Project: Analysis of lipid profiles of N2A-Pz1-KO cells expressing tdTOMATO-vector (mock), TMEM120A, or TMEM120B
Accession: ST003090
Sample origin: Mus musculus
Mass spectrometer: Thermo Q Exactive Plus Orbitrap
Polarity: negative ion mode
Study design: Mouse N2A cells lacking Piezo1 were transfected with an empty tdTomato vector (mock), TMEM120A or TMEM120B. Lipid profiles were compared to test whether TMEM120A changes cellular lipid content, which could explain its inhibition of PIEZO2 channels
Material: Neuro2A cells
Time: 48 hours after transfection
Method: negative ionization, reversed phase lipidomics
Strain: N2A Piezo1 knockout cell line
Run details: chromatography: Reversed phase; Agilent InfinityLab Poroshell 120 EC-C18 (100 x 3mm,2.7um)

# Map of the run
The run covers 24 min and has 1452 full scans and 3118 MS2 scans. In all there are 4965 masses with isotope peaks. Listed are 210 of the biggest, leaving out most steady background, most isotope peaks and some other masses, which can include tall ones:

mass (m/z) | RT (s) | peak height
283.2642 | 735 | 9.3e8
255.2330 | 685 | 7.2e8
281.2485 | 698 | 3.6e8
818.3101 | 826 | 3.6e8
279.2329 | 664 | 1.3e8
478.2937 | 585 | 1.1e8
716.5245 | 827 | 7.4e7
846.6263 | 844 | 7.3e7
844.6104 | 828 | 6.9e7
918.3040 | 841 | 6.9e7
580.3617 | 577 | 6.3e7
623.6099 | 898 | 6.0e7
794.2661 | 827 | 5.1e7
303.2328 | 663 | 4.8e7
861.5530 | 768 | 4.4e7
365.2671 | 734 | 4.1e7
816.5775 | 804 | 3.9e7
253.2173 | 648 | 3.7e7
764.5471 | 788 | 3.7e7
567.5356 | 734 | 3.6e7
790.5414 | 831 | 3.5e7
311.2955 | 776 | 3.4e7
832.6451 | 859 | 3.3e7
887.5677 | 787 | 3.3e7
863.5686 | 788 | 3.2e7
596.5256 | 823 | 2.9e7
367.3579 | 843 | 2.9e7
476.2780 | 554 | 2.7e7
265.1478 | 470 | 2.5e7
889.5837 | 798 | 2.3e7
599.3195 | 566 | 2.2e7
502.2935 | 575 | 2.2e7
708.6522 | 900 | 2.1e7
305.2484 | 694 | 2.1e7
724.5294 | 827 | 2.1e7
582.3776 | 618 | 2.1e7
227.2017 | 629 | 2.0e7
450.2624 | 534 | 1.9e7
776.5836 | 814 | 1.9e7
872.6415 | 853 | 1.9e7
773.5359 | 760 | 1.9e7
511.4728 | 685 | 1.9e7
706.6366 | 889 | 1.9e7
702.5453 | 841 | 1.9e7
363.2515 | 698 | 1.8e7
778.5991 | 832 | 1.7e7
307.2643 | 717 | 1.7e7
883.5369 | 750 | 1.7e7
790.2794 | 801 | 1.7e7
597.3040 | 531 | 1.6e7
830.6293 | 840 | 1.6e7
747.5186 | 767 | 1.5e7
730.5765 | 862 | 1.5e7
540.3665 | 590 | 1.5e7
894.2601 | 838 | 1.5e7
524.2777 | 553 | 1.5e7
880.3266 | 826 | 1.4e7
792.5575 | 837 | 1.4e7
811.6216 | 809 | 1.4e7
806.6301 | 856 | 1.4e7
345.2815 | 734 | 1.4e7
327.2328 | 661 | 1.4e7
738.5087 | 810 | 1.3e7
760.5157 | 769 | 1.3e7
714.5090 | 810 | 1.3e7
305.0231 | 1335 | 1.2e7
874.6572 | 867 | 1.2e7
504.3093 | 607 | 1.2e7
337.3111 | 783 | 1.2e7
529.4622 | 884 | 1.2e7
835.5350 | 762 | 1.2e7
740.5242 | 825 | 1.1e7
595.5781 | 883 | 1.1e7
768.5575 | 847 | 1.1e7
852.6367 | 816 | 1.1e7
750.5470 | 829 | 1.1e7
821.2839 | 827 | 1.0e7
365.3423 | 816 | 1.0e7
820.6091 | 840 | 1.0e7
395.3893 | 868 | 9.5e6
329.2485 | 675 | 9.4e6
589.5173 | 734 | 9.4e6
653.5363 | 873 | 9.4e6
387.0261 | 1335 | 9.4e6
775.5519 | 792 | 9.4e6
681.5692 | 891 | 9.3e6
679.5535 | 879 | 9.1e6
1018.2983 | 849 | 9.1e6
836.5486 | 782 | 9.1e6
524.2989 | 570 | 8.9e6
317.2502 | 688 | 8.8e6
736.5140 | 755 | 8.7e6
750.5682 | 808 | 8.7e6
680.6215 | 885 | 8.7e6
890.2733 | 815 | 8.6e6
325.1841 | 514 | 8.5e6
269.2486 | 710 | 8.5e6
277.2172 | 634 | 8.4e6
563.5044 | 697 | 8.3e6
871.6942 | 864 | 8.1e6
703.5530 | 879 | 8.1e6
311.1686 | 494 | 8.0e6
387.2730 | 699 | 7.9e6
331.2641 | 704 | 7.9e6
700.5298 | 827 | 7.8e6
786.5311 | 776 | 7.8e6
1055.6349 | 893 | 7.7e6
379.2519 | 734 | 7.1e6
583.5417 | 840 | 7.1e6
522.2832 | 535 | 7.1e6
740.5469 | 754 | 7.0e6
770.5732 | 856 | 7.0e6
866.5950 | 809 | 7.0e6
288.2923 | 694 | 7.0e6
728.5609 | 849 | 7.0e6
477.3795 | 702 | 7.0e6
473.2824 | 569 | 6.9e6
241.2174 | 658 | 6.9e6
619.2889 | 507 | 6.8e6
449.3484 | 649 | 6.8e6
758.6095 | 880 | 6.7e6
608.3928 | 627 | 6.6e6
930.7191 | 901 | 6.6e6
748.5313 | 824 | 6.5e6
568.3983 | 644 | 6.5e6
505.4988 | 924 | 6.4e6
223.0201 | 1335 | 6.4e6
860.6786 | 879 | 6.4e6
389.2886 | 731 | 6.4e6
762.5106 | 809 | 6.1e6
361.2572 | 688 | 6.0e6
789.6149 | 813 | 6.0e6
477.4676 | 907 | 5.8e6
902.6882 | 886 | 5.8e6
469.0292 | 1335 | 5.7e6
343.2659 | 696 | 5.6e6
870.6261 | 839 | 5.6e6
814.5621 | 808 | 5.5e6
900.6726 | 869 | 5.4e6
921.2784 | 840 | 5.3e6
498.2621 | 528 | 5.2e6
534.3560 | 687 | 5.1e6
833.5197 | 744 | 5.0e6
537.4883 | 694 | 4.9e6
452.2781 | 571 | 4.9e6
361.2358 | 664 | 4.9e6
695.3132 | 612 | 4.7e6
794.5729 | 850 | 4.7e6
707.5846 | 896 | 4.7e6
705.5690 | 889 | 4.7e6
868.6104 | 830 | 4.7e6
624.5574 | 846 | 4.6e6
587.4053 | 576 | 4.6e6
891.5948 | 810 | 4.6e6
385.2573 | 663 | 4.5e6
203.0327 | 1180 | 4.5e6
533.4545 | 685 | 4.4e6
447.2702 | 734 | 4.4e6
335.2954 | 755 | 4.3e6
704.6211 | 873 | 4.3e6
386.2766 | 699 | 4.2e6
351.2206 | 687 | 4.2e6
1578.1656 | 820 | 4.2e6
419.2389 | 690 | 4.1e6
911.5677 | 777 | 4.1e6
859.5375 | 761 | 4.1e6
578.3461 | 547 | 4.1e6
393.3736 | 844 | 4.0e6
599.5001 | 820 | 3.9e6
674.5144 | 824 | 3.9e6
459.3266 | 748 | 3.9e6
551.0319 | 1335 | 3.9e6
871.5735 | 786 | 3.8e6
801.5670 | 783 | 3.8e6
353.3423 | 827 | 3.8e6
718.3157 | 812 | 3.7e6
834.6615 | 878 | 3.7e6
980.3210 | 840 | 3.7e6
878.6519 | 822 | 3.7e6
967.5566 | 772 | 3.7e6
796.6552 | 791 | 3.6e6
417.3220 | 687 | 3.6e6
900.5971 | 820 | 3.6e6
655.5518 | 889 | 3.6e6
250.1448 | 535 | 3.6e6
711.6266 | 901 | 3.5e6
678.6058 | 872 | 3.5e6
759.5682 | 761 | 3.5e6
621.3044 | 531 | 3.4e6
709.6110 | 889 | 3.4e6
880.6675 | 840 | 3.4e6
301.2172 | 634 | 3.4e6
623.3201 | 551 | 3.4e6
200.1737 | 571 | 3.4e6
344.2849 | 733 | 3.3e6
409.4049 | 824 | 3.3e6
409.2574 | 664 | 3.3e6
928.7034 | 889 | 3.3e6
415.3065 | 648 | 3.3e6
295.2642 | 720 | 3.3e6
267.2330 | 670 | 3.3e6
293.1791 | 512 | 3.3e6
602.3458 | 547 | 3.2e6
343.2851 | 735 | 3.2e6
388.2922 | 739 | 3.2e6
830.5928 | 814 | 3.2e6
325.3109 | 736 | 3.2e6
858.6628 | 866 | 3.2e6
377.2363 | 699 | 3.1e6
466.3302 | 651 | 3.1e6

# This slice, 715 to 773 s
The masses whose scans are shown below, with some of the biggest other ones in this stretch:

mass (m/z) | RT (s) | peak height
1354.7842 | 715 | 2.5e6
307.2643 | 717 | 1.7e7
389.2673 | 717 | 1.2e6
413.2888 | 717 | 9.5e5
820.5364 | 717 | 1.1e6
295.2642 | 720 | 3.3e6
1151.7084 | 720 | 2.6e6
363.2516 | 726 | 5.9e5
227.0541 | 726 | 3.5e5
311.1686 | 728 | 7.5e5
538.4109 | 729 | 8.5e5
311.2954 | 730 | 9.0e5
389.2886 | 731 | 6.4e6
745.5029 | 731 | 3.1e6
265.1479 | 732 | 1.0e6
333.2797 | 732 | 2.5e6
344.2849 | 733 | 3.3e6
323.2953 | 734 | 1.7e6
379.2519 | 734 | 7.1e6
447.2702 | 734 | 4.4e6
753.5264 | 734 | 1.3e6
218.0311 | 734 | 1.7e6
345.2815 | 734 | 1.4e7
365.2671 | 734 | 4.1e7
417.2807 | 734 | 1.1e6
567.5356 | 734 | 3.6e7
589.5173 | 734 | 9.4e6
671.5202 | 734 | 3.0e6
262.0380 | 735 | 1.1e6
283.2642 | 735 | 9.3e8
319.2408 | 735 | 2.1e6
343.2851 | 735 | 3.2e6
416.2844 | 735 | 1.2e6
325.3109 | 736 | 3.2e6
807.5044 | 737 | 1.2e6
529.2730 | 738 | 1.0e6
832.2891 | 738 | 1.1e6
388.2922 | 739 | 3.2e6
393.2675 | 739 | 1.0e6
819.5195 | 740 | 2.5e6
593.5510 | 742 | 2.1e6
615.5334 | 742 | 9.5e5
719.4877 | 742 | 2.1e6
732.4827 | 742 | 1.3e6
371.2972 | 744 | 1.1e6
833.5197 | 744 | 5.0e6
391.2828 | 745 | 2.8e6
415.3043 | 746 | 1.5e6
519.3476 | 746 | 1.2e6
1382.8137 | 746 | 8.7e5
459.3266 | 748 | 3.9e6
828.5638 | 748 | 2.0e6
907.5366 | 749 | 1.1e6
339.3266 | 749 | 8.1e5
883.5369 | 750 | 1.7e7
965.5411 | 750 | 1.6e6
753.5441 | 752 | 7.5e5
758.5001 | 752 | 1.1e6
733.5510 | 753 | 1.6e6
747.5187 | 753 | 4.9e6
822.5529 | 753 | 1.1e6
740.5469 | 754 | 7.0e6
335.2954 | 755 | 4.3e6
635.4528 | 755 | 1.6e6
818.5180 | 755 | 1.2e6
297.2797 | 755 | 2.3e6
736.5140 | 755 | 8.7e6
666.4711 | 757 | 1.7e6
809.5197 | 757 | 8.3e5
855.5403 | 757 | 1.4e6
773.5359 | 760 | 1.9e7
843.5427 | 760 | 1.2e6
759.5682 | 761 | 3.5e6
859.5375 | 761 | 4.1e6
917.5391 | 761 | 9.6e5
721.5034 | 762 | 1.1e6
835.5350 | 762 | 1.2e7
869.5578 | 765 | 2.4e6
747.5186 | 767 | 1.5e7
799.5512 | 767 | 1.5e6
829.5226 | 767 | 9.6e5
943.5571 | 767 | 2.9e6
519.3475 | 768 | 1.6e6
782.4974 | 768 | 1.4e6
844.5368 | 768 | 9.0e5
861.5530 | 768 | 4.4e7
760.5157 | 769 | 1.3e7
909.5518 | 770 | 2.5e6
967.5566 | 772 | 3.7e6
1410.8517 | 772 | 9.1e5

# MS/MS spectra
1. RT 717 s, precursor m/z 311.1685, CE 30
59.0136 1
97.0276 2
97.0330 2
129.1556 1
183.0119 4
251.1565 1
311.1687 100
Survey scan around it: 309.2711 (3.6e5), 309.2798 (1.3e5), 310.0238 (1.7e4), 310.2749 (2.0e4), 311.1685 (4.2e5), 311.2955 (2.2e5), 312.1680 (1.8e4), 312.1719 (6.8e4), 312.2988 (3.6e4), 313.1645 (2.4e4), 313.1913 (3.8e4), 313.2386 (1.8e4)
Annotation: Best ion formula, uncertain: C17H27O3S-. The call may need more than this one scan.

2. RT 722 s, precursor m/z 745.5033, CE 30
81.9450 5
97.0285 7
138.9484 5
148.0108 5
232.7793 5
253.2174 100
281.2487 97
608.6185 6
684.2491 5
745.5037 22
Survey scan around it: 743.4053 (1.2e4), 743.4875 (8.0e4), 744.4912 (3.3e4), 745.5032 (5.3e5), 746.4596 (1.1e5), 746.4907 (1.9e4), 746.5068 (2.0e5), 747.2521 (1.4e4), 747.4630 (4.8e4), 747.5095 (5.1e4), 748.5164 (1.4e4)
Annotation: Ion formula C40H74O10P-; adduct and structure open. Class: Glycerophospholipids.
Peak formulas, by exact mass:
- 745.5037 = precursor
- 281.2487 = C18H33O2-
- 253.2174 = C16H29O2-
- 97.0285 = C5H5O2-

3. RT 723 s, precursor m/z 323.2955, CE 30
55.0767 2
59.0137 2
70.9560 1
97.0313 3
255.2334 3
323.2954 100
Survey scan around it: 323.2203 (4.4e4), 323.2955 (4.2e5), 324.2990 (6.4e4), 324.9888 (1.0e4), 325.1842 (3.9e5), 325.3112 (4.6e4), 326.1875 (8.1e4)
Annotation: Best ion formula, uncertain: C21H39O2-. This scan alone may not settle the call.

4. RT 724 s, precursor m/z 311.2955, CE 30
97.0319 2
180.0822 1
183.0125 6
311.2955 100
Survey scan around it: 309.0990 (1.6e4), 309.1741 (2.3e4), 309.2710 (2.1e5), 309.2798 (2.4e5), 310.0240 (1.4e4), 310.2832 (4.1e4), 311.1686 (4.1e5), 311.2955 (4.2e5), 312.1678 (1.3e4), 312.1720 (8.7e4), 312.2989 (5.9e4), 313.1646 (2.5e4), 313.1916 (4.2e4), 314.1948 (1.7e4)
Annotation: Best ion formula, uncertain: C20H39O2-.

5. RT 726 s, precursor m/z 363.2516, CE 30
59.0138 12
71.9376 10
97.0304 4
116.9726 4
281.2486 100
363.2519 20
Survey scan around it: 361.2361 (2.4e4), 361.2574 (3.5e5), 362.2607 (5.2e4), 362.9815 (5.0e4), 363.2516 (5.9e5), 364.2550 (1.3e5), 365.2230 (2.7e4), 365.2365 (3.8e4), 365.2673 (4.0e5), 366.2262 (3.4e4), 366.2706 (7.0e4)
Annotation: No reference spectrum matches. Tentative formulas, best first: C20H34F3O2-, score 0.09. Low-mass fragments fit 59.0138 C2H3O2-.

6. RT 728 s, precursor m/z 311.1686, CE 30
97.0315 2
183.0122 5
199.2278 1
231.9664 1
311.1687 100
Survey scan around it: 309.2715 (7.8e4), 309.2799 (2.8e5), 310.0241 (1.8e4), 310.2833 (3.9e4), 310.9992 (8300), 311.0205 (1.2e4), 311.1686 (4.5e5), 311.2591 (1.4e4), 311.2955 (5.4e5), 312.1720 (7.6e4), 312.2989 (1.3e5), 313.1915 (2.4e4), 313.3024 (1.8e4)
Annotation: Best ion formula, uncertain: C17H27O3S-. The spectrum may be mixed.
Structure candidates for C17H28O3S [M-H]-, most likely first:
- C11-LAS, CCCCCCC(CCCC)c1ccc(S(=O)(=O)O)cc1, p=0.23
- 4-undecan-3-ylbenzenesulfonic acid, CCCCCCCCC(CC)c1ccc(S(=O)(=O)O)cc1, p=0.04
- something else, p=0.73
Peak formulas, by exact mass:
- 311.1687 = precursor
- 183.0122 = C8H7O3S-

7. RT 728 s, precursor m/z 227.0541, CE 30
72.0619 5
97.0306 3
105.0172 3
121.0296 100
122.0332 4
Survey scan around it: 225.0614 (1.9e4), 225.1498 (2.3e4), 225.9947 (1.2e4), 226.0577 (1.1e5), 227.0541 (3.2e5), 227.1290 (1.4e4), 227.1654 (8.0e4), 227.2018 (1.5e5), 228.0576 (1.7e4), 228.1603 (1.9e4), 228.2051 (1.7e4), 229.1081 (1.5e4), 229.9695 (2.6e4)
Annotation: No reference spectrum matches. Tentative formulas, best first: C8H10F3O4-, score 0.14.

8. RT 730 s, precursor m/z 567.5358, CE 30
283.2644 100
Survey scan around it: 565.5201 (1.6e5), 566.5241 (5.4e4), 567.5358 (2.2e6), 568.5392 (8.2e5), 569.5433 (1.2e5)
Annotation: Ion formula C36H71O4-; adduct and structure open.
Peak formulas, by exact mass:
- 283.2644 = C18H35O2-

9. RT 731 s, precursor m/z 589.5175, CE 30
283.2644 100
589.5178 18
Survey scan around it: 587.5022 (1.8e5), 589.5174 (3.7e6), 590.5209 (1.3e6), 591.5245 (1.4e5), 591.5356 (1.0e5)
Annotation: Ion formula C36H70NaO4-; adduct and structure open. Another ion of the same compound would help confirm this.
Peak formulas, by exact mass:
- 589.5178 = precursor
- 283.2644 = C18H35O2-

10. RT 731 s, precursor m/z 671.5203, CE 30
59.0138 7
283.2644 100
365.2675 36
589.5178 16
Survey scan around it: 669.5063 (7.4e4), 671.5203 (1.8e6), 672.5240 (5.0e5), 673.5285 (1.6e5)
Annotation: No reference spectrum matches. Tentative formulas, best first: C37H71N2O8-, score 0.12; C42H72O4P-, score 0.11. Low-mass fragments fit 59.0138 C2H3O2-.

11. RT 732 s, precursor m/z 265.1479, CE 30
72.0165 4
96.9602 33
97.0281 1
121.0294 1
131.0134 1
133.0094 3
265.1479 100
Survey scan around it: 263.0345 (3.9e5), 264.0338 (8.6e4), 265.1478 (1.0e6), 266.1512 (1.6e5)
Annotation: [M-H]- of C12H26O4S; probably Dodecyl sulfate, CCCCCCCCCCCCOS(=O)(=O)O or a near isomer. Class: Organic sulfuric acids and derivatives.
Peak formulas, by exact mass:
- 265.1479 = precursor
- 96.9602 = HO4S-

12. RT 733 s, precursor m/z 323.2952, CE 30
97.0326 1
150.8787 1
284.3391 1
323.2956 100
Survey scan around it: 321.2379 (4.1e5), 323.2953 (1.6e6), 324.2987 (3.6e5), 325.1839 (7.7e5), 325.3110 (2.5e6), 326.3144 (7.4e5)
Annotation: Best ion formula, uncertain: C21H39O2-.

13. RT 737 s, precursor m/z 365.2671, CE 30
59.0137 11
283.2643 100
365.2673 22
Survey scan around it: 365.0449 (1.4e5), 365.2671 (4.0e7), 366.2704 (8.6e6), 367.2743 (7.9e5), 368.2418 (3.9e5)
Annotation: Ion formula C20H38NaO4-; adduct and structure open. Another ion of the same compound would help confirm this.
Peak formulas, by exact mass:
- 365.2673 = precursor
- 283.2643 = C18H35O2- (C2H3NaO2 lost)
- 59.0137 = C2H3O2-

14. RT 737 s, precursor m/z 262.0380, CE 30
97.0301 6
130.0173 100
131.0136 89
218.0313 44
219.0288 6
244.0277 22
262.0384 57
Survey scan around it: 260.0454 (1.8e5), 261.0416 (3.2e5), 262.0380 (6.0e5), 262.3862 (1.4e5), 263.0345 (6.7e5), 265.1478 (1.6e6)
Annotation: Reads as metal adduct ion.

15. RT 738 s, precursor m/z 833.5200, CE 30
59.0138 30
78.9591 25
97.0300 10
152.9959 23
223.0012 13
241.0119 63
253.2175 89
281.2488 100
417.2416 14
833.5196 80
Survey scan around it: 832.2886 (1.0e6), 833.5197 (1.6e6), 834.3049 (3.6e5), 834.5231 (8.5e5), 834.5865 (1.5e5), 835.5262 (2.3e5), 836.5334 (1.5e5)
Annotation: Level 3: PI 16:1_18:1 | C43H79O13P | [M-H]-. Double-bond positions are not determined.
Peak formulas, by exact mass:
- 833.5196 = precursor
- 281.2488 = C18H33O2-
- 253.2175 = C16H29O2-
- 241.0119 = C6H10O8P-
- 223.0012 = C6H8O7P-
- 152.9959 = C3H6O5P-
- 97.0300 = C5H5O2-
- 78.9591 = O3P-
- 59.0138 = C2H3O2-

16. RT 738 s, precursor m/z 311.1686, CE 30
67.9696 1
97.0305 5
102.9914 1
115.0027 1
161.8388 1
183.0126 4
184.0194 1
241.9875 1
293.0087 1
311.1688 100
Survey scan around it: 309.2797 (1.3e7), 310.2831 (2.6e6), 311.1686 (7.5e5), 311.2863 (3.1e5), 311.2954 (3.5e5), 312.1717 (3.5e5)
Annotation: Reads as metal adduct ion.

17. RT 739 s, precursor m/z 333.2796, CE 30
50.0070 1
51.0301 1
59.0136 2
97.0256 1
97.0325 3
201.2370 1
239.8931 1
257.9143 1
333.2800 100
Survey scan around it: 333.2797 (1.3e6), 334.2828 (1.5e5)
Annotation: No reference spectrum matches. No formula scored well. Precursor loses C5H8O4 to 201.2370. Low-mass fragments fit 59.0136 C2H3O2-.

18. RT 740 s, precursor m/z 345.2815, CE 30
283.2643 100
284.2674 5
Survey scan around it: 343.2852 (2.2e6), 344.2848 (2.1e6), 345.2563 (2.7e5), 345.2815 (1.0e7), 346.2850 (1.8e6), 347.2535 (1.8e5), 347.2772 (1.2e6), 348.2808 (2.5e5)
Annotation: Best ion formula, uncertain: C20H39O4-. What was isolated is the M+2 isotope of that ion.

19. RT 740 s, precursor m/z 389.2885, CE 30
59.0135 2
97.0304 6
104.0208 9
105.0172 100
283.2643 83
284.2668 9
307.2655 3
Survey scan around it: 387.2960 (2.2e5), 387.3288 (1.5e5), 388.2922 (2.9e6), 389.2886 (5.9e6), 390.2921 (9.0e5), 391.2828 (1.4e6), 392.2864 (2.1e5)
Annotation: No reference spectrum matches. No formula scored well. Low-mass fragments fit 97.0304 C5H5O2-.

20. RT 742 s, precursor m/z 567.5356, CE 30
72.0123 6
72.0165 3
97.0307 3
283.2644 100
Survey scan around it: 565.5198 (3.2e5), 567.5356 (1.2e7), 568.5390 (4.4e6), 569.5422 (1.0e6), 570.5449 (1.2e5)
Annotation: Best ion formula, uncertain: C36H71O4-.
Peak formulas, by exact mass:
- 283.2644 = C18H35O2-

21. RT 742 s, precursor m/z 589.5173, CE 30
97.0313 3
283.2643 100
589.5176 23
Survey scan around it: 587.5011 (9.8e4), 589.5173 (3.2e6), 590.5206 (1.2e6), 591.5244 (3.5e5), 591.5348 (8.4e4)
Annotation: Ion formula C36H70NaO4-; adduct and structure open. Another ion of the same compound would help confirm this.
Peak formulas, by exact mass:
- 589.5176 = precursor
- 283.2643 = C18H35O2-

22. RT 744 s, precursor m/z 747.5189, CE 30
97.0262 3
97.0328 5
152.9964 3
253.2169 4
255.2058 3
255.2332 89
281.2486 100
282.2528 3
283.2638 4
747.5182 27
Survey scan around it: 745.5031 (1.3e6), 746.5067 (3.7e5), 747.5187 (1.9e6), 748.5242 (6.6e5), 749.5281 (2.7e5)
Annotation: [M-H]- of PG 16:0_18:1, C40H77O10P (rule-based lipid annotation). Double-bond positions are not determined.
Peak formulas, by exact mass:
- 747.5182 = precursor
- 283.2638 = C18H35O2-
- 281.2486 = C18H33O2-
- 255.2332 = C16H31O2-
- 253.2169 = C16H29O2-

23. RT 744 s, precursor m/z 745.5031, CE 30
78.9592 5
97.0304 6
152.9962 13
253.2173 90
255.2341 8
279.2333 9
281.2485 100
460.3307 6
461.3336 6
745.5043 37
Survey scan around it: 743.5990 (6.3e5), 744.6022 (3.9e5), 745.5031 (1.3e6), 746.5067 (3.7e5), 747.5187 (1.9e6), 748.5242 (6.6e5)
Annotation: Level 3: PG 16:1_18:1 | C40H75O10P | [M-H]-. Chain lengths come from the fragments; sn-positions and double-bond positions are open.
Peak formulas, by exact mass:
- 745.5043 = precursor
- 281.2485 = C18H33O2-
- 279.2333 = C18H31O2-
- 255.2341 = C16H31O2-
- 253.2173 = C16H29O2-
- 152.9962 = C3H6O5P-
- 97.0304 = C5H5O2-
- 78.9592 = O3P-

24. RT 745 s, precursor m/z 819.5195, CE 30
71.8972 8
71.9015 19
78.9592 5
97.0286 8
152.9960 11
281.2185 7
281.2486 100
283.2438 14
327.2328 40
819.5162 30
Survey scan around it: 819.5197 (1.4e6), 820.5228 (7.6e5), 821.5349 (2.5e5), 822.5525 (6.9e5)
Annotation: phosphatidylglycerol (or its isomer BMP); PG 18:1_22:6; C46H77O10P; [M-H]-. Double-bond positions are not determined.
Peak formulas, by exact mass:
- 819.5162 = precursor
- 283.2438 = C21H31-
- 281.2486 = C18H33O2-
- 152.9960 = C3H6O5P-
- 97.0286 = C5H5O2-
- 78.9592 = O3P-

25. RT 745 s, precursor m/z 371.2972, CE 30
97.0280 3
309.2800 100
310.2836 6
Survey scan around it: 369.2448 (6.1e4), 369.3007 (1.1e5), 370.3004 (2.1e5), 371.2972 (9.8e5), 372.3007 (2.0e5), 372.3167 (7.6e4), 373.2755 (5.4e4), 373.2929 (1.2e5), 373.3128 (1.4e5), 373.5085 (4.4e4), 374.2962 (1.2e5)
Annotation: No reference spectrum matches. Tentative formulas, best first: C25H39O2-, score 0.55. Top candidate: [M-H]- of C25H40O2.

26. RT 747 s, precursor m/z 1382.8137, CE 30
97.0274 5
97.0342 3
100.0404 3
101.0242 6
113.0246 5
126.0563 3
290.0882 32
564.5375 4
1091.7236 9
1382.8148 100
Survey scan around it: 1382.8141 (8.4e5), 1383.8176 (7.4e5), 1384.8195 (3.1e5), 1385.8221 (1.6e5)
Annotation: C67H120N3O26-; most likely C67H121N3O26 as [M-H]-. No structure assigned. Class: Sphingolipids.
Peak formulas, by exact mass:
- 1382.8148 = precursor
- 290.0882 = C11H16NO8-
- 126.0563 = C6H8NO2-
- 113.0246 = C5H5O3-
- 101.0242 = C4H5O3-
- 100.0404 = C4H6NO2-
- 97.0274 = C3H3N3O-•

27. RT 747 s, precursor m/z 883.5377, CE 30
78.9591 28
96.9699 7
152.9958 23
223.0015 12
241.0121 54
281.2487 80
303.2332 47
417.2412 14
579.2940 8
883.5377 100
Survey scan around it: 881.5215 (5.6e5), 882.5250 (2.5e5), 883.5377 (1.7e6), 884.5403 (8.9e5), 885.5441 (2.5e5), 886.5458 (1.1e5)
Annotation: The fragments point to phosphatidylinositol: PI 18:1_20:4, C47H81O13P, [M-H]-.
Peak formulas, by exact mass:
- 883.5377 = precursor
- 579.2940 = C27H48O11P-
- 303.2332 = C20H31O2-
- 281.2487 = C18H33O2-
- 241.0121 = C6H10O8P-
- 223.0015 = C6H8O7P-
- 152.9958 = C3H6O5P-
- 96.9699 = H2O4P-
- 78.9591 = O3P-

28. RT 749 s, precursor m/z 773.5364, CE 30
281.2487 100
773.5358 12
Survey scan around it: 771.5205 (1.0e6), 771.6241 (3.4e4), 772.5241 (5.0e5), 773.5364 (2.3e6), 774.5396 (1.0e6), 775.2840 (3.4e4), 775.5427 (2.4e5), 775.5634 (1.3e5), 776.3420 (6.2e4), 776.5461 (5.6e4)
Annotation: C42H78O10P-; most likely C42H79O10P as [M-H]-. No structure assigned. Class: Glycerophospholipids.
Peak formulas, by exact mass:
- 773.5358 = precursor
- 281.2487 = C18H33O2-

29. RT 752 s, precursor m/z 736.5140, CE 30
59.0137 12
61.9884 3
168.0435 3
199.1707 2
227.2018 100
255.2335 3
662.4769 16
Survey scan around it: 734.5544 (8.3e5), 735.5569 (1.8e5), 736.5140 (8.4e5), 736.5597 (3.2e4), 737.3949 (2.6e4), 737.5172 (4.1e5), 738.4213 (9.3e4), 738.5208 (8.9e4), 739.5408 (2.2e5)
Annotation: Level 3: PC 14:0_14:0 | C36H72NO8P | [M+CH3COO]-. Branching and the place of the chain on the backbone are not determined.
Peak formulas, by exact mass:
- 662.4769 = C35H69NO8P- (C3H6O2 lost)
- 227.2018 = C14H27O2-
- 59.0137 = C2H3O2-

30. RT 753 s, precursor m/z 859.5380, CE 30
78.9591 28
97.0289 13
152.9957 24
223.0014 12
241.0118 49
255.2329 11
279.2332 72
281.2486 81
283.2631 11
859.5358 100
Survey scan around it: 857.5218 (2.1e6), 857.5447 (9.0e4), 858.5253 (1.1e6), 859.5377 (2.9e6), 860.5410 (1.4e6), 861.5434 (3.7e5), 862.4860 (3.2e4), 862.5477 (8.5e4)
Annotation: Fragments are those of a phosphatidylinositol. Mass fits PI 18:1_18:2, C45H81O13P, as [M-H]-. Chain lengths come from the fragments; sn-positions and double-bond positions are open.
Peak formulas, by exact mass:
- 859.5358 = precursor
- 283.2631 = C18H35O2-
- 281.2486 = C18H33O2-
- 279.2332 = C18H31O2-
- 255.2329 = C16H31O2-
- 241.0118 = C6H10O8P-
- 223.0014 = C6H8O7P-
- 152.9957 = C3H6O5P-
- 97.0289 = C5H5O2-
- 78.9591 = O3P-

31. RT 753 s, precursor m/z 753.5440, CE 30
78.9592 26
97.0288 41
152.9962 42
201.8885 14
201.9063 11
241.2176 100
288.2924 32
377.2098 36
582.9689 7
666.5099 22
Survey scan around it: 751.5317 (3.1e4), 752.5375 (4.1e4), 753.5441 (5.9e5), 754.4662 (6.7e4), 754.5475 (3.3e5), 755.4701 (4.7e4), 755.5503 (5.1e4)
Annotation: Best ion formula, uncertain: C43H78O8P-. Another ion of the same compound would help confirm this.
Peak formulas, by exact mass:
- 241.2176 = C15H29O2-
- 152.9962 = C3H6O5P-
- 97.0288 = C5H5O2-
- 78.9592 = O3P-

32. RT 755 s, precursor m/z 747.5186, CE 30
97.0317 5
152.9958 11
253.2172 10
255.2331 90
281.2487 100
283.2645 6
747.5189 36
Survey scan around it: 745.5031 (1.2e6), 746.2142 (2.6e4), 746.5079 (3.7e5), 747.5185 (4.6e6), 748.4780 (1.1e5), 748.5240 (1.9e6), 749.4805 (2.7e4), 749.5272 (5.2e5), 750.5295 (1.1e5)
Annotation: phosphatidylglycerol (or its isomer BMP); PG 16:0_18:1; C40H77O10P; [M-H]-. Chain lengths come from the fragments; sn-positions and double-bond positions are open.
Peak formulas, by exact mass:
- 747.5189 = precursor
- 283.2645 = C18H35O2-
- 281.2487 = C18H33O2-
- 255.2331 = C16H31O2-
- 253.2172 = C16H29O2-
- 152.9958 = C3H6O5P-

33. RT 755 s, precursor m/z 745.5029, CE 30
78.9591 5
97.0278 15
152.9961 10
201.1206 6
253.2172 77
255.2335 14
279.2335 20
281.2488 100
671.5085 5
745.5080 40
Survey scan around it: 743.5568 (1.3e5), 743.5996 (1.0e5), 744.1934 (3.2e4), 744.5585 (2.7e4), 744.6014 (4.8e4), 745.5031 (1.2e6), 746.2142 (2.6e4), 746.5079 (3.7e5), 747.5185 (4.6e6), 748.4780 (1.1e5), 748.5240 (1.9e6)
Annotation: phosphatidylglycerol (or its isomer BMP); PG 16:1_18:1; C40H75O10P; [M-H]-. Double-bond positions are not determined.
Peak formulas, by exact mass:
- 745.5080 = precursor
- 281.2488 = C18H33O2-
- 279.2335 = C18H31O2-
- 255.2335 = C16H31O2-
- 253.2172 = C16H29O2-
- 152.9961 = C3H6O5P-
- 78.9591 = O3P-

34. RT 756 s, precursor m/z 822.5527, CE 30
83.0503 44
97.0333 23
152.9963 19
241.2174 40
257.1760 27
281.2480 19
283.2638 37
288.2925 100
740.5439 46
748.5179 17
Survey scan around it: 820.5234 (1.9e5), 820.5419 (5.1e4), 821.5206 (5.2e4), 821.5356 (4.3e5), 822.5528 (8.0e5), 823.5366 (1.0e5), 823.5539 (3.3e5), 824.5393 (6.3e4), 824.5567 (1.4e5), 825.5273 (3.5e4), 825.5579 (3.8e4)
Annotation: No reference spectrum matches. No formula scored well.

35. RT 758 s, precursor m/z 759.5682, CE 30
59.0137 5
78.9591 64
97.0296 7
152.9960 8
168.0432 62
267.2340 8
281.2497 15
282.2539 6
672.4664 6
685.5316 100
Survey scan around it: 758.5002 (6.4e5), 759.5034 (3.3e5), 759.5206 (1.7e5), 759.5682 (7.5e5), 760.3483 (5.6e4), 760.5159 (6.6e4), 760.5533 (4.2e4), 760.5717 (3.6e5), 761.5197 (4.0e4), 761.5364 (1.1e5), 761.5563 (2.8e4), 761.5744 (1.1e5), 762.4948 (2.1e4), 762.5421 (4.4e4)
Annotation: C41H80N2O8P-; most likely C39H77N2O6P as [M+CH3COO]-. No structure assigned. Class: Sphingolipids.
Peak formulas, by exact mass:
- 685.5316 = C38H74N2O6P- (C3H6O2 lost)
- 281.2497 = C18H33O2-
- 267.2340 = C17H31O2-
- 168.0432 = C4H11NO4P-
- 152.9960 = C3H6O5P-
- 97.0296 = C5H5O2-
- 78.9591 = O3P-
- 59.0137 = C2H3O2-

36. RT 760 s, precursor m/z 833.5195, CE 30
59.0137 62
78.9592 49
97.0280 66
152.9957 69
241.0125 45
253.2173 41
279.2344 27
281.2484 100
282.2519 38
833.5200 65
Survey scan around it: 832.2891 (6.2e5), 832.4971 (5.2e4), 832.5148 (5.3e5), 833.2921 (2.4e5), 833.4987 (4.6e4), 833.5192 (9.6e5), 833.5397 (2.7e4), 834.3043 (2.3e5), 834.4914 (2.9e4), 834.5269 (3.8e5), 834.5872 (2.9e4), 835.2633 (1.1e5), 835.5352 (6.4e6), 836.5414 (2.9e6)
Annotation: Lipid: PI 34:2 (C43H79O13P, [M-H]-).
Peak formulas, by exact mass:
- 833.5200 = precursor
- 281.2484 = C18H33O2-
- 279.2344 = C18H31O2-
- 253.2173 = C16H29O2-
- 241.0125 = C6H10O8P-
- 152.9957 = C3H6O5P-
- 78.9592 = O3P-
- 59.0137 = C2H3O2-

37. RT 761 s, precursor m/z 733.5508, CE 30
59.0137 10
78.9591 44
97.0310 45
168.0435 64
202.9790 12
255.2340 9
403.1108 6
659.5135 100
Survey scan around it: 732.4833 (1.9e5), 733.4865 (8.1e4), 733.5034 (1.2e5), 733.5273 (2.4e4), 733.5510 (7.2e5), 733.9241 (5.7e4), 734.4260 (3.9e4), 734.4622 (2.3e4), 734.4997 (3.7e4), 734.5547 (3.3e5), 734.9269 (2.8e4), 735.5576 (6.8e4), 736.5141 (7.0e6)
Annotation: Lipid SM 32:1;O2 (C37H75N2O6P, [M+CH3COO]-); chains and positions are not fixed.
Peak formulas, by exact mass:
- 659.5135 = C36H72N2O6P- (C3H6O2 lost)
- 255.2340 = C16H31O2-
- 168.0435 = C4H11NO4P-
- 78.9591 = O3P-
- 59.0137 = C2H3O2-

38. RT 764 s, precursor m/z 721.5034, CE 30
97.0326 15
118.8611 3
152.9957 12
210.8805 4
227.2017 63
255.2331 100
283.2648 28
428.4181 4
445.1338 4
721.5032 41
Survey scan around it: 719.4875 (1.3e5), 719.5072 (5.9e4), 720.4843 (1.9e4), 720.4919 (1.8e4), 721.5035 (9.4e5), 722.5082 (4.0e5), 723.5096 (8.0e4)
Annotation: Level 3: PG 16:0_16:0 | C38H75O10P | [M-H]-.
Peak formulas, by exact mass:
- 721.5032 = precursor
- 283.2648 = C18H35O2-
- 255.2331 = C16H31O2-
- 227.2017 = C14H27O2-
- 152.9957 = C3H6O5P-

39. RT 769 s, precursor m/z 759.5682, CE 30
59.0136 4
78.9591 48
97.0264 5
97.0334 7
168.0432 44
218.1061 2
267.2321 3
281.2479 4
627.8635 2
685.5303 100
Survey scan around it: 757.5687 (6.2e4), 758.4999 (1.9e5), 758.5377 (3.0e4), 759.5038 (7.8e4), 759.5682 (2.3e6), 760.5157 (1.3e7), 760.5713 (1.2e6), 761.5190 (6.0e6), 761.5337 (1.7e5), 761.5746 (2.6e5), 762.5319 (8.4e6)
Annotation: C41H80N2O8P-; most likely C39H77N2O6P as [M+CH3COO]-. No structure assigned. Class: Sphingolipids.
Peak formulas, by exact mass:
- 685.5303 = C38H74N2O6P- (C3H6O2 lost)
- 168.0432 = C4H11NO4P-
- 78.9591 = O3P-

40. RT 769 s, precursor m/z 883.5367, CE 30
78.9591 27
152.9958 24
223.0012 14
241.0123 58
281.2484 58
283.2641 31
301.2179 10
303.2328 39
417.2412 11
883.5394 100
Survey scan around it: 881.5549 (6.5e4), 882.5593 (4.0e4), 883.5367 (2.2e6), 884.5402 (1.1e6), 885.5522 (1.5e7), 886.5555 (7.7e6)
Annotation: Lipid: PI 18:1_20:4 (C47H81O13P, [M-H]-).
Peak formulas, by exact mass:
- 883.5394 = precursor
- 303.2328 = C20H31O2-
- 301.2179 = C20H29O2-
- 283.2641 = C18H35O2-
- 281.2484 = C18H33O2-
- 241.0123 = C6H10O8P-
- 223.0012 = C6H8O7P-
- 152.9958 = C3H6O5P-
- 78.9591 = O3P-

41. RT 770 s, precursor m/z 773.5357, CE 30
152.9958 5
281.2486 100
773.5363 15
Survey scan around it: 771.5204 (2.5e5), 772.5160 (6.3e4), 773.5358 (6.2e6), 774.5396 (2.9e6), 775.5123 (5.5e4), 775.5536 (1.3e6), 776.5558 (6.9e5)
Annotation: [M-H]- of PG 18:1_18:1, C42H79O10P (rule-based lipid annotation). Double-bond positions are not determined.
Peak formulas, by exact mass:
- 773.5363 = precursor
- 281.2486 = C18H33O2-
- 152.9958 = C3H6O5P-

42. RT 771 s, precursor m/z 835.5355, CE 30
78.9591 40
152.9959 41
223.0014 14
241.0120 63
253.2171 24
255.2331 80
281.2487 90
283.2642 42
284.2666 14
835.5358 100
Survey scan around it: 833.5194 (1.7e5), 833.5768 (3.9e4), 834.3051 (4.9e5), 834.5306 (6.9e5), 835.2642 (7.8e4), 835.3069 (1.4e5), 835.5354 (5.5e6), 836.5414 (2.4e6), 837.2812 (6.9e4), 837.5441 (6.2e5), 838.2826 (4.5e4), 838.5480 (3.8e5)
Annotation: [M-H]- of PI 16:0_18:1, C43H81O13P (rule-based lipid annotation).
Peak formulas, by exact mass:
- 835.5358 = precursor
- 283.2642 = C18H35O2-
- 281.2487 = C18H33O2-
- 255.2331 = C16H31O2-
- 253.2171 = C16H29O2-
- 241.0120 = C6H10O8P-
- 223.0014 = C6H8O7P-
- 152.9959 = C3H6O5P-
- 78.9591 = O3P-

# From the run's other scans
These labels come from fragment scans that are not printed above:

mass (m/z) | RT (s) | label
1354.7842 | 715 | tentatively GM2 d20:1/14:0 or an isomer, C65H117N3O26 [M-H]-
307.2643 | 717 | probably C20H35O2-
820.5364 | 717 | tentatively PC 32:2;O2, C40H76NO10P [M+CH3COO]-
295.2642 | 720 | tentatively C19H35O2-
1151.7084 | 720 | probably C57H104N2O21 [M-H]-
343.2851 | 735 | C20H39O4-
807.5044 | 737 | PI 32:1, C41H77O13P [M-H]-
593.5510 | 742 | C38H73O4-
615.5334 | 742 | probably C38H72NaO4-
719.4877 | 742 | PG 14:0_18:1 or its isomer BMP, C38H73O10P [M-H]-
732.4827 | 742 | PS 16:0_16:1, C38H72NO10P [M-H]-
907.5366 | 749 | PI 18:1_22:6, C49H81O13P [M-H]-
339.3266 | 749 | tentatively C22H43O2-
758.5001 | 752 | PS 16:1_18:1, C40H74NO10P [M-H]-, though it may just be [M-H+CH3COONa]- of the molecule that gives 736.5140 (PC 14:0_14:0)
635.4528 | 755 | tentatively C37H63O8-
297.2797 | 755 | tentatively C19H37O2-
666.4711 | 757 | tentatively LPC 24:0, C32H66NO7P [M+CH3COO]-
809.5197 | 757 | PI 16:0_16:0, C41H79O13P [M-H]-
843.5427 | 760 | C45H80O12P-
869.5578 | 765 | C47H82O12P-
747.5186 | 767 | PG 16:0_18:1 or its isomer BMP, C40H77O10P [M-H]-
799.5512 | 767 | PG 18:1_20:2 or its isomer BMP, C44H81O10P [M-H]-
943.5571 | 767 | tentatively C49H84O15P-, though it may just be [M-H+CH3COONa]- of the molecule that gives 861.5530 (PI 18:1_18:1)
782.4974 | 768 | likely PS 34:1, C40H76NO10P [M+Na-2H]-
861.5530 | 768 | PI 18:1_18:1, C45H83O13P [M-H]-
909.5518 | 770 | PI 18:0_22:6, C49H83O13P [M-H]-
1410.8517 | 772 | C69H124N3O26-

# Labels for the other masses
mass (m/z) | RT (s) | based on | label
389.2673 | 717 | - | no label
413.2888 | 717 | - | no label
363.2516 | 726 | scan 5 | no label
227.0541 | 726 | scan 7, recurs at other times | no label (perhaps background, or a peak's tail)
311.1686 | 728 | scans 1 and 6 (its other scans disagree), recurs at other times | tentatively C17H27O3S- (perhaps background, or a peak's tail)
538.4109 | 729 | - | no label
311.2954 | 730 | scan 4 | tentatively C20H39O2-
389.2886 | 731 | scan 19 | no label
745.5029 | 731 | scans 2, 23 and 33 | PG 16:1_18:1 or its isomer BMP, C40H75O10P [M-H]-
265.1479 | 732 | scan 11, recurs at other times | likely Dodecyl sulfate or an isomer, C12H26O4S [M-H]-, usually a lab contaminant (perhaps background, or a peak's tail)
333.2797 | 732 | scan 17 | no label
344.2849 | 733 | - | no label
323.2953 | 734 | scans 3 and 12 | tentatively C21H39O2-
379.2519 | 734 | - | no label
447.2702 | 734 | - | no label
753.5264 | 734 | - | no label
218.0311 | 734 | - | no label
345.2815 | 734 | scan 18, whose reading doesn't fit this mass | no label
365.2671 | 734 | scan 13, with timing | probably [M-H+CH3COONa]- of the molecule that gives 343.2851 (C18H36O2)
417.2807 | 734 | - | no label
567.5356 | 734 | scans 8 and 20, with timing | probably [2M-H]- of the molecule that gives 343.2851 (C18H36O2)
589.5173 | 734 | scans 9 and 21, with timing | probably [2M+Na-2H]- of the molecule that gives 343.2851 (C18H36O2)
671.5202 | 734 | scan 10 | no label
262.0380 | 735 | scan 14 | probably a metal adduct ion
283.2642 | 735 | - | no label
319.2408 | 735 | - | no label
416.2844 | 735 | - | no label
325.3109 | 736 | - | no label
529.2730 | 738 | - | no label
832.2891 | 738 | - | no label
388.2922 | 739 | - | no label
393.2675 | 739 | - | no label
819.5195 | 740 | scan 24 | PG 18:1_22:6 or its isomer BMP, C46H77O10P [M-H]-
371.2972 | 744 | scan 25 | no label
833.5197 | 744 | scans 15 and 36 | PI 16:1_18:1, C43H79O13P [M-H]-
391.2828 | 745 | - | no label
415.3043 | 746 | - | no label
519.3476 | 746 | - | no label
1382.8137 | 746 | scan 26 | probably C67H121N3O26 [M-H]-
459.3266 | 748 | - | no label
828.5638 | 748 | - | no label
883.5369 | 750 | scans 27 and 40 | PI 18:1_20:4, C47H81O13P [M-H]-
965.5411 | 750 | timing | probably [M-H+CH3COONa]- of the molecule that gives 883.5369 (PI 18:1_20:4)
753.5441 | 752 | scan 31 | tentatively C43H78O8P-
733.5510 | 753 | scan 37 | SM 32:1;O2, C37H75N2O6P [M+CH3COO]-
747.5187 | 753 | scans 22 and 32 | PG 16:0_18:1 or its isomer BMP, C40H77O10P [M-H]-
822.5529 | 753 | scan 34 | no label
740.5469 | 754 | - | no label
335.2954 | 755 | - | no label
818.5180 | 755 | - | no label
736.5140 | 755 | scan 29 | PC 14:0_14:0, C36H72NO8P [M+CH3COO]-
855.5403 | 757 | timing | probably [M-H+CH3COONa]- of the molecule that gives 773.5359 (PG 18:1_18:1 or its isomer BMP)
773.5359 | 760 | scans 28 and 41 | PG 18:1_18:1 or its isomer BMP, C42H79O10P [M-H]-
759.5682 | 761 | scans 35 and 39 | probably C39H77N2O6P [M+CH3COO]-
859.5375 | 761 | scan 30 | PI 18:1_18:2, C45H81O13P [M-H]-
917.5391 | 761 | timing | probably [M-H+CH3COONa]- of the molecule that gives 835.5350 (PI 16:0_18:1)
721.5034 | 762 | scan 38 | PG 16:0_16:0 or its isomer BMP, C38H75O10P [M-H]-
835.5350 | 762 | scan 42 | PI 16:0_18:1, C43H81O13P [M-H]-
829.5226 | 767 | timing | probably [M-H+CH3COONa]- of the molecule that gives 747.5186 (PG 16:0_18:1 or its isomer BMP)
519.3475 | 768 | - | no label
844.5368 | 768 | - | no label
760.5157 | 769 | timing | probably [M-H]- of the molecule that gives 782.4974 (likely PS 34:1)
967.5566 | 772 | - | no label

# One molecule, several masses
- At 735 s, 4 masses probably come from one molecule, C18H36O2: 343.2851 [M+CH3COO]-, 365.2671 [M-H+CH3COONa]-, 567.5356 [2M-H]- and 589.5173 [2M+Na-2H]-.
- At 750 s, 2 masses probably come from one molecule, PI 18:1_20:4 (C47H81O13P): 883.5369 [M-H]- and 965.5411 [M-H+CH3COONa]-.
- At 760 s, 2 masses probably come from one molecule, PG 18:1_18:1 or its isomer BMP (C42H79O10P): 773.5359 [M-H]- and 855.5403 [M-H+CH3COONa]-.
- At 762 s, 2 masses probably come from one molecule, PI 16:0_18:1 (C43H81O13P): 835.5350 [M-H]- and 917.5391 [M-H+CH3COONa]-.
- At 767 s, 2 masses probably come from one molecule, PG 16:0_18:1 or its isomer BMP (C40H77O10P): 747.5186 [M-H]- and 829.5226 [M-H+CH3COONa]-.
- At 768 s, 2 masses probably come from one molecule, likely PS 34:1 (C40H76NO10P): 782.4974 [M+Na-2H]- and 760.5157 [M-H]-.